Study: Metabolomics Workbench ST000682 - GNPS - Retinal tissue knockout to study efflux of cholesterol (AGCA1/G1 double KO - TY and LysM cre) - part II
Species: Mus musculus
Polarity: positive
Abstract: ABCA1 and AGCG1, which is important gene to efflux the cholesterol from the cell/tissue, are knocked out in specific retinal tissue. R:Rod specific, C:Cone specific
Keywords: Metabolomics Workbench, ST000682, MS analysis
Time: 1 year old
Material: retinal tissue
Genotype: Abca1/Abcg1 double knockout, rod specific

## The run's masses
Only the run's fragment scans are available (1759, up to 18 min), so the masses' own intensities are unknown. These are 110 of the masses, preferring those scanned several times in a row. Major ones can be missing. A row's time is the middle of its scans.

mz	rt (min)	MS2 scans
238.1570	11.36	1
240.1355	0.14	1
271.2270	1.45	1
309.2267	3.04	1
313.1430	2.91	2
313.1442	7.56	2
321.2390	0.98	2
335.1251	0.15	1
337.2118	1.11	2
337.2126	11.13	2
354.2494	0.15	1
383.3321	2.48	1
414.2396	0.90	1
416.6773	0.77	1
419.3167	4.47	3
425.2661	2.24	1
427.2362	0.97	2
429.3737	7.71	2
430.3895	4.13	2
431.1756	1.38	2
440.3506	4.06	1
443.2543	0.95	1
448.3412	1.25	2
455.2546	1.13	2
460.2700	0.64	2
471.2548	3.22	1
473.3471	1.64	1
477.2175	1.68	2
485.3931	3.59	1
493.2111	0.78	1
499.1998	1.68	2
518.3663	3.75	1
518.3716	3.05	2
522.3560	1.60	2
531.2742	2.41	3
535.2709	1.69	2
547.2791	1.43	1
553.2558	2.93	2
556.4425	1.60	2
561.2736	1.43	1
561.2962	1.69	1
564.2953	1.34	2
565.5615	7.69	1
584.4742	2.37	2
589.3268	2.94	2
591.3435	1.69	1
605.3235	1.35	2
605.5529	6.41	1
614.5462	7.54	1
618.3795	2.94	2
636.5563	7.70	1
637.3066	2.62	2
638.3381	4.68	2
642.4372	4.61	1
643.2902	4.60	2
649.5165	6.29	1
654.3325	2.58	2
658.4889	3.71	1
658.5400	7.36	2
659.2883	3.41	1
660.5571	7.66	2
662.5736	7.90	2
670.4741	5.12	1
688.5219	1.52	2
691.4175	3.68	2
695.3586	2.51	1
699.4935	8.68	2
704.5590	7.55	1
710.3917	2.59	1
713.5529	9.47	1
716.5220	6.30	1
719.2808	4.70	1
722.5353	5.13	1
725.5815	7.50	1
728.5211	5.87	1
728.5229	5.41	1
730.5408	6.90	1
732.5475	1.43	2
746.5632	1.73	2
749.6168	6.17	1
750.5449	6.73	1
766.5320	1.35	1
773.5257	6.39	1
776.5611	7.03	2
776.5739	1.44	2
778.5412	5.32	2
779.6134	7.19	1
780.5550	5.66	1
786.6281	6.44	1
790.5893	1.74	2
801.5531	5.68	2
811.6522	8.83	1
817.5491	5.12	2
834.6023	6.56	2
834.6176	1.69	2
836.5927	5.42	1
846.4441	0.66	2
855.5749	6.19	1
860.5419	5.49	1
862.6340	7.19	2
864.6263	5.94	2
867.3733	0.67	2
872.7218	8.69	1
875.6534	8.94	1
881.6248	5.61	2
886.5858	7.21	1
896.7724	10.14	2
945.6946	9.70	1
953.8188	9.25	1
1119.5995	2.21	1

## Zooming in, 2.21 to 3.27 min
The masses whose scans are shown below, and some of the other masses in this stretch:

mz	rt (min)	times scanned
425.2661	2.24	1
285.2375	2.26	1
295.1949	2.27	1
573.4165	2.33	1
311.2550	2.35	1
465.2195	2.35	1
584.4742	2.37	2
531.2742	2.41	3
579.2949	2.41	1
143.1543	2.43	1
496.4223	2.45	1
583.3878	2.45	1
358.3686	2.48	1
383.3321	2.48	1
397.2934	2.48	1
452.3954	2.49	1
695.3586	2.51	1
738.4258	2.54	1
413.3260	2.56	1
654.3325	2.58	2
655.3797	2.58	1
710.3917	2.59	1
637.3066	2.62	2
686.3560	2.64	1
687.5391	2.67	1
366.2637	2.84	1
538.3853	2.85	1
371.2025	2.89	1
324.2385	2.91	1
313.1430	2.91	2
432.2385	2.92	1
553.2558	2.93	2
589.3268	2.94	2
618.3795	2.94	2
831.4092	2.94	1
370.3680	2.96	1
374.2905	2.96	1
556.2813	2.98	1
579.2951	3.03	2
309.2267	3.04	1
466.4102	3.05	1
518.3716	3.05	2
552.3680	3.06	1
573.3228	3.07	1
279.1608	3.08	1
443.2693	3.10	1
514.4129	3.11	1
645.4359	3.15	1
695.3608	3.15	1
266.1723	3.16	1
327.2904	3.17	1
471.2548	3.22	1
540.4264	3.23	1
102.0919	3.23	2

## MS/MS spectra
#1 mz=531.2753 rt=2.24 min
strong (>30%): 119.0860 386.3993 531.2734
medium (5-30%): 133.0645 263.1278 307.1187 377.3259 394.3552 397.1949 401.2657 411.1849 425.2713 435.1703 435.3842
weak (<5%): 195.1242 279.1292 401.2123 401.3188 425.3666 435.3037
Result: Tentative composition C33H39O6+. This ion alone may not settle the call.

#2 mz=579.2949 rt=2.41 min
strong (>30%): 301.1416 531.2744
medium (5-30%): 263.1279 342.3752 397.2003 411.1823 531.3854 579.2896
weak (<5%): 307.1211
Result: Tentative composition C32H44NaO8+. (p = 0.70).
Annotated peaks: 263.1279 C15H19O4+; 301.1416 C16H22NaO4+; 411.1823 C24H27O6+ (C8H17NaO2 lost); 531.2744 C31H40NaO6+ (CH4O2 lost); 579.2896 C32H44NaO8+ (precursor)

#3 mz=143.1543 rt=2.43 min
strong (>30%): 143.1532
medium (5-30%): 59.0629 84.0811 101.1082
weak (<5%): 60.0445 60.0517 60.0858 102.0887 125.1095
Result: Likely formula C8H18N2 ([M+H]+, ion C8H19N2+).

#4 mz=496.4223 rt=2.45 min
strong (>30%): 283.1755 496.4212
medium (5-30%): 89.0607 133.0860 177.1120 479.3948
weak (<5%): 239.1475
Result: Likely formula C26H54O7 ([M+NH4]+, ion C26H58NO7+). (p = 0.99).
Annotated peaks: 283.1755 C12H27O7+; 479.3948 C26H55O7+ (NH3 lost); 496.4212 C26H58NO7+ (precursor)

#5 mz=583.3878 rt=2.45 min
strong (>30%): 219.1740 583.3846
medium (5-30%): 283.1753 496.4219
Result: Tentative composition C33H51N4O5+. (p = 0.57).
Structure candidates for C33H47N3O5 [M+NH4]+, most likely first: CC(C)(C)c1cc(Cn2c(=O)[nH]c(=O)n(Cc3cc(C(C)(C)C)c(O)c(C(C)(C)C)c3)c2=O)cc(C(C)(C)C)c1O: 46%; not listed: 54%
Annotated peaks: 219.1740 C15H23O+; 583.3846 C33H51N4O5+ (precursor)

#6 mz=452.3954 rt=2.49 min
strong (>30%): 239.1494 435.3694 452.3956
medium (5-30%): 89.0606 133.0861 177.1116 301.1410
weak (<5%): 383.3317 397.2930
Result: Likely formula C24H50O6 ([M+NH4]+, ion C24H54NO6+). (p = 0.98).
Structure candidates for C24H50O6 [M+NH4]+, most likely first: CCCCCCCCCCCCCCOCCOCCOCCOCCOCCO: 43%; CCCCCCCCCCCCC(C)OCCOCCOCCOCCOCCO (in silico): 5%; not listed: 52%
Annotated peaks: 239.1494 C10H23O6+; 435.3694 C24H51O6+ (NH3 lost); 452.3956 C24H54NO6+ (precursor)

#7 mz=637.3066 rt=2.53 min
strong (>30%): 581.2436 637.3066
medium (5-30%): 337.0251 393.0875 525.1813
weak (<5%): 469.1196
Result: Tentative composition C33H51O8P2+. This ion alone may not settle the call. (p = 0.71).
Annotated peaks: 337.0251 C11H15O8P2+; 393.0875 C15H23O8P2+; 469.1196 C21H27O8P2+ (C12H24 lost); 525.1813 C25H35O8P2+ (C8H16 lost); 581.2436 C29H43O8P2+ (C4H8 lost); 637.3066 C33H51O8P2+ (precursor)

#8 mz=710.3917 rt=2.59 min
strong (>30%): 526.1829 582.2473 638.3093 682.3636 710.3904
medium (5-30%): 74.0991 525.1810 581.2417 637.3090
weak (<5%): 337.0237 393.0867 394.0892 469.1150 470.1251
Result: Ranked ion formulas (unconfirmed): C40H56NO10+ 0.37.

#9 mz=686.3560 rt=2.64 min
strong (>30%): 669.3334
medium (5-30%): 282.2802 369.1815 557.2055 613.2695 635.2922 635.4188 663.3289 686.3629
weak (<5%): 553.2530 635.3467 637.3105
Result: Ranked ion formulas (unconfirmed): C41H49N3NaO5+ 0.13; C41H47F3N3O3+ 0.10.

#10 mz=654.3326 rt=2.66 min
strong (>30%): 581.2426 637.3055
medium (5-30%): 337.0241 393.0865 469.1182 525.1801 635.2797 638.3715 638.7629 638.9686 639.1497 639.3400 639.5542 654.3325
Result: Tentative composition C33H54NO8P2+. This spectrum alone may not be enough to confirm it. (p = 0.69).
Structure candidates for C33H50O8P2 [M+NH4]+, most likely first: CC(C)(C)c1ccc(OP2(=O)OCC3(CO2)COP(=O)(Oc2ccc(C(C)(C)C)cc2C(C)(C)C)OC3)c(C(C)(C)C)c1: 34%; not listed: 66%
Annotated peaks: 337.0241 C11H15O8P2+; 393.0865 C15H23O8P2+; 469.1182 C21H27O8P2+ (C12H27N lost); 525.1801 C25H35O8P2+ (C8H19N lost); 581.2426 C29H43O8P2+ (C4H11N lost); 637.3055 C33H51O8P2+ (NH3 lost); 654.3325 C33H54NO8P2+ (precursor)

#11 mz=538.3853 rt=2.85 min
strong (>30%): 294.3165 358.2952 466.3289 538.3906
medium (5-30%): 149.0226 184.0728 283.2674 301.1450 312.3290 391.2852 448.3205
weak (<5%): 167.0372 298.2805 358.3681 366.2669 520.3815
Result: A weak lead: LPC 19:0, C27H56NO7P, [M+H]+. A better scan would help confirm this. (p = 0.57).
Annotated peaks: 184.0728 C5H15NO4P+; 294.3165 C20H40N+; 358.2952 C20H40NO4+ (C7H17O3P lost); 391.2852 C24H39O4+; 448.3205 C23H47NO5P+ (C4H10O2 lost); 466.3289 C23H49NO6P+ (C4H8O lost); 538.3906 C27H57NO7P+ (precursor)

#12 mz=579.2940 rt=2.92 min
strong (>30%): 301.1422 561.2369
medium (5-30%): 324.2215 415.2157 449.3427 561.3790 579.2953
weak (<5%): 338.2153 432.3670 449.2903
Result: Tentative composition C32H44NaO8+. Much of the strong signal is not assigned to this ion.

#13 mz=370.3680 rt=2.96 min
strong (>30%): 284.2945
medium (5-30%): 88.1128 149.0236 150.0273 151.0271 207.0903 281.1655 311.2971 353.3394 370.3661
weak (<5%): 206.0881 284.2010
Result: Ion formula C23H48NO2+; adduct and structure open. (p = 0.92).
Annotated peaks: 88.1128 C5H14N+; 284.2945 C18H38NO+ (C5H10O lost); 370.3661 C23H48NO2+ (precursor)

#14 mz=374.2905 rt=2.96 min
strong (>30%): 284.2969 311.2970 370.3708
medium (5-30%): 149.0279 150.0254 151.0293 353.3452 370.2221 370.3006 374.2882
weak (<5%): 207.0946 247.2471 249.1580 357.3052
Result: Tentative composition C20H40NO5+.

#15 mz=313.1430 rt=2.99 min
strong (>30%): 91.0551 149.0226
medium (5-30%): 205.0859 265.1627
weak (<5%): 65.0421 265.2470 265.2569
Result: Ion formula C19H21O4+; adduct and structure open. A better scan would help confirm this.

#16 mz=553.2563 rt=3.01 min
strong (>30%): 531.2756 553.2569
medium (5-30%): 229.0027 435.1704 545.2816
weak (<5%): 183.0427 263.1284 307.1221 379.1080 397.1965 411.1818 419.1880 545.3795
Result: Tentative composition C33H38NaO6+. This ion alone may not settle the call.

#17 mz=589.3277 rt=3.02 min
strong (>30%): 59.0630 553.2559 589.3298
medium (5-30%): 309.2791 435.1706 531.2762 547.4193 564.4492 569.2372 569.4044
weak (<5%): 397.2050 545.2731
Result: Tentative composition C35H45N2O6+. This ion alone may not settle the call. Much of the strong signal is not assigned to this ion.

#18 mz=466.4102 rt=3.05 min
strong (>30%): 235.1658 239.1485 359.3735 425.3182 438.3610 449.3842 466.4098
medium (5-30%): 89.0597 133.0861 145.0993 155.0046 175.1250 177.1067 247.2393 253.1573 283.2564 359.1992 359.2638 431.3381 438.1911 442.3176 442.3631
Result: Losses from the precursor: NH3 to 449.3842. Fragments with one fitting formula: 89.0597 C4H9O2+.

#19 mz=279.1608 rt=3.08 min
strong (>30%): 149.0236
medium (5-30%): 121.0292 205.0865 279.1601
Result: [M+H]+ of C16H22O4; a weak lead is Dibutyl phthalate, CCCCOC(=O)c1ccccc1C(=O)OCCCC or something close to it. (p = 0.52). Likely class: Benzene and substituted derivatives.
Structure candidates for C16H22O4 [M+H]+, most likely first: Dibutyl phthalate, CCCCOC(=O)c1ccccc1C(=O)OCCCC: 41%; Octyl hydrogen phthalate, CCCCCCCCOC(=O)c1ccccc1C(=O)O: 7%; Diisobutyl phthalate, CC(C)COC(=O)c1ccccc1C(=O)OCC(C)C: 7%; Butyl isobutyl phthalate, CCCCOC(=O)c1ccccc1C(=O)OCC(C)C: 6%; not listed: 39%
Annotated peaks: 121.0292 C7H5O2+ (C9H18O2 lost); 149.0236 C8H5O3+ (C8H18O lost); 205.0865 C12H13O3+ (C4H10O lost); 279.1601 C16H23O4+ (precursor)

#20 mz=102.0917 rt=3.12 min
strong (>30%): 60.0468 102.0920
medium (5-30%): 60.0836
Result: Tentative composition C5H12NO+. Much of the strong signal is not assigned to this ion.

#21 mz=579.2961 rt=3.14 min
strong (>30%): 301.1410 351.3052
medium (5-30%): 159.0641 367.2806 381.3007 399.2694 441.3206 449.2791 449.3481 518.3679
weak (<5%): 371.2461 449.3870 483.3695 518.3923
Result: Tentative composition C32H44NaO8+. A better scan would help confirm this. (p = 0.74).
Annotated peaks: 159.0641 C5H12NaO4+; 301.1410 C16H22NaO4+; 351.3052 C26H39+; 399.2694 C29H35O+

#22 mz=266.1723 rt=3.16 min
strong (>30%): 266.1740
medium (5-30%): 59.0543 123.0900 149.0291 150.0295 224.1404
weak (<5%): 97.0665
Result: Tentative composition C13H25NNaO3+. This ion alone may not settle the call.

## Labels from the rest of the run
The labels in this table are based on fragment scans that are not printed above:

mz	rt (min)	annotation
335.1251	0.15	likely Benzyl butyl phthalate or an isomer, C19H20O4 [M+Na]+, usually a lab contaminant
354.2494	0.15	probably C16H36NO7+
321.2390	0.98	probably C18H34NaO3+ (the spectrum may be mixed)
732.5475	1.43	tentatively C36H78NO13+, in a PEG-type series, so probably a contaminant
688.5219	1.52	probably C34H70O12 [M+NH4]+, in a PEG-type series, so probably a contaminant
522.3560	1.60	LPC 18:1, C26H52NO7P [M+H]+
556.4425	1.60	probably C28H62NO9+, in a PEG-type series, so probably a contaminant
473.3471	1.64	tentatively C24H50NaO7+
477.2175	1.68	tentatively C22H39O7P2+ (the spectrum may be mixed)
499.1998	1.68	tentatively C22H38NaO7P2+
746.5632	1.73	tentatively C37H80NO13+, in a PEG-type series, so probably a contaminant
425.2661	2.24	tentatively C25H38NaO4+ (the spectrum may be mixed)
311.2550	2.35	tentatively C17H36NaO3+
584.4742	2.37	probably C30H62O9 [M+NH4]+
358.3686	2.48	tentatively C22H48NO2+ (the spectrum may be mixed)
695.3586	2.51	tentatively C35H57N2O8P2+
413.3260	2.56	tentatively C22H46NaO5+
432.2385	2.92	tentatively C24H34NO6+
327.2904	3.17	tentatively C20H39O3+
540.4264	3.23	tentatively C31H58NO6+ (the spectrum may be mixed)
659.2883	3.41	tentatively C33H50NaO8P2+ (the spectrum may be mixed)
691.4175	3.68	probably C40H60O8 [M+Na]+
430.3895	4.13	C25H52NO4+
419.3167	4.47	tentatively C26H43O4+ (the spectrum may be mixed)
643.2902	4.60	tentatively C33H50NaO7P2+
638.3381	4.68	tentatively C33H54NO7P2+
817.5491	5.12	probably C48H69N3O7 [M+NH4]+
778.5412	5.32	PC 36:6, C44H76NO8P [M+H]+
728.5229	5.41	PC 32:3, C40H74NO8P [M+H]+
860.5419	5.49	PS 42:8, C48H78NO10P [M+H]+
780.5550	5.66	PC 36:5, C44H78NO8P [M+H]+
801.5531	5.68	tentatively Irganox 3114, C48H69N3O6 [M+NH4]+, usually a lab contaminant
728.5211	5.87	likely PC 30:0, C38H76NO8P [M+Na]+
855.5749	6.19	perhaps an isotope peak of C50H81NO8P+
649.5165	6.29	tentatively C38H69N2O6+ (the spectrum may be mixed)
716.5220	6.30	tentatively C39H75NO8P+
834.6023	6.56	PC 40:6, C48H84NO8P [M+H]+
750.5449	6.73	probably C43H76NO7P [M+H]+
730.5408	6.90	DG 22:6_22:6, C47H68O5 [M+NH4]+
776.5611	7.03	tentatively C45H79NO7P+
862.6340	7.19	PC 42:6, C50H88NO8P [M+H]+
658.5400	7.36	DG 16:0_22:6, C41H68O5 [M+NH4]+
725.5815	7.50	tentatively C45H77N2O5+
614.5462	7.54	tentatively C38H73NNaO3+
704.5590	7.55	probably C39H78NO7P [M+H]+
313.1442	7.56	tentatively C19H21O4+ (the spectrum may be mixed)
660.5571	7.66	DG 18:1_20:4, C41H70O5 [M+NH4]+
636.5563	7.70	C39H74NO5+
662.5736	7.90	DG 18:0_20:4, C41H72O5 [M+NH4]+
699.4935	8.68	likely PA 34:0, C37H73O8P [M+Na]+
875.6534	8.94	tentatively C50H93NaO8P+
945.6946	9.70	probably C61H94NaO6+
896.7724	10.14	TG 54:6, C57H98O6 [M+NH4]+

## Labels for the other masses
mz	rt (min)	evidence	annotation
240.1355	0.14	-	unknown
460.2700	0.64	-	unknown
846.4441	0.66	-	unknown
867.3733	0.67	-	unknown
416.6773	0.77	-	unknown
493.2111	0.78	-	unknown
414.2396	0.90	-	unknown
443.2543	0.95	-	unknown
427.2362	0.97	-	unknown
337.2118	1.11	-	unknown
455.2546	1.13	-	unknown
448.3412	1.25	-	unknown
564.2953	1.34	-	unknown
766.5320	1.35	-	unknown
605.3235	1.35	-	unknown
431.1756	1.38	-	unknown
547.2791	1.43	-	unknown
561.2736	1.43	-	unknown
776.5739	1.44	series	probably a PEG-type polymer or detergent, one of a series with steps of C2H4O
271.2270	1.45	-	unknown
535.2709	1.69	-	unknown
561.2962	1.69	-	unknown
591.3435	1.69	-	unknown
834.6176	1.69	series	probably a PEG-type polymer or detergent, one of a series with steps of C2H4O
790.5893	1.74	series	probably a PEG-type polymer or detergent, one of a series with steps of C2H4O
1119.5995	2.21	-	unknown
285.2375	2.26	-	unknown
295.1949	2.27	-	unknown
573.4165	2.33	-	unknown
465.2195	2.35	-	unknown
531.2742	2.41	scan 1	tentatively C33H39O6+
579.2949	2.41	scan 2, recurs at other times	tentatively C32H44NaO8+ (perhaps background, or a peak's tail)
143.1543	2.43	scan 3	probably C8H18N2 [M+H]+
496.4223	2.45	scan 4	probably C26H54O7 [M+NH4]+, in a PEG-type series, so probably a contaminant
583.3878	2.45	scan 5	tentatively C33H51N4O5+
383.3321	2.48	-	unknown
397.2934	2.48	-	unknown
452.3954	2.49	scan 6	probably C24H50O6 [M+NH4]+, in a PEG-type series, so probably a contaminant
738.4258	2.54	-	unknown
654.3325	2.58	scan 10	tentatively C33H54NO8P2+
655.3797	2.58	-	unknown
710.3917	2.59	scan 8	unknown
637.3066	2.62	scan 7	tentatively C33H51O8P2+
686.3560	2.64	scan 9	unknown
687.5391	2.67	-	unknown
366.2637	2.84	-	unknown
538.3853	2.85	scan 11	tentatively LPC 19:0, C27H56NO7P [M+H]+
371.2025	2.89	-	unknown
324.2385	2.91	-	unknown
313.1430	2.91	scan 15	probably C19H21O4+
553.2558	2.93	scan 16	tentatively C33H38NaO6+
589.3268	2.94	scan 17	tentatively C35H45N2O6+ (the spectrum may be mixed)
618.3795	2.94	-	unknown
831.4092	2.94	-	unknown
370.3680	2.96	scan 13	C23H48NO2+
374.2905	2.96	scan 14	tentatively C20H40NO5+
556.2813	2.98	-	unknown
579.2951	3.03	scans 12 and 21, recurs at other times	tentatively C32H44NaO8+ (the spectrum may be mixed) (perhaps background, or a peak's tail)
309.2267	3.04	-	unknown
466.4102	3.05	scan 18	unknown
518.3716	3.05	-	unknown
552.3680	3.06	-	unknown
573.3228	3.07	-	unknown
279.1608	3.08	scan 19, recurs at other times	tentatively Dibutyl phthalate or an isomer, C16H22O4 [M+H]+, usually a lab contaminant (perhaps background, or a peak's tail)
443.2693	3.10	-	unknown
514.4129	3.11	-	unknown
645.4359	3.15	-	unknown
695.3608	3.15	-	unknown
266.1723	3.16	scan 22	tentatively C13H25NNaO3+
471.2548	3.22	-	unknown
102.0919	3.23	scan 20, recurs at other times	tentatively C5H12NO+ (the spectrum may be mixed) (perhaps background, or a peak's tail)
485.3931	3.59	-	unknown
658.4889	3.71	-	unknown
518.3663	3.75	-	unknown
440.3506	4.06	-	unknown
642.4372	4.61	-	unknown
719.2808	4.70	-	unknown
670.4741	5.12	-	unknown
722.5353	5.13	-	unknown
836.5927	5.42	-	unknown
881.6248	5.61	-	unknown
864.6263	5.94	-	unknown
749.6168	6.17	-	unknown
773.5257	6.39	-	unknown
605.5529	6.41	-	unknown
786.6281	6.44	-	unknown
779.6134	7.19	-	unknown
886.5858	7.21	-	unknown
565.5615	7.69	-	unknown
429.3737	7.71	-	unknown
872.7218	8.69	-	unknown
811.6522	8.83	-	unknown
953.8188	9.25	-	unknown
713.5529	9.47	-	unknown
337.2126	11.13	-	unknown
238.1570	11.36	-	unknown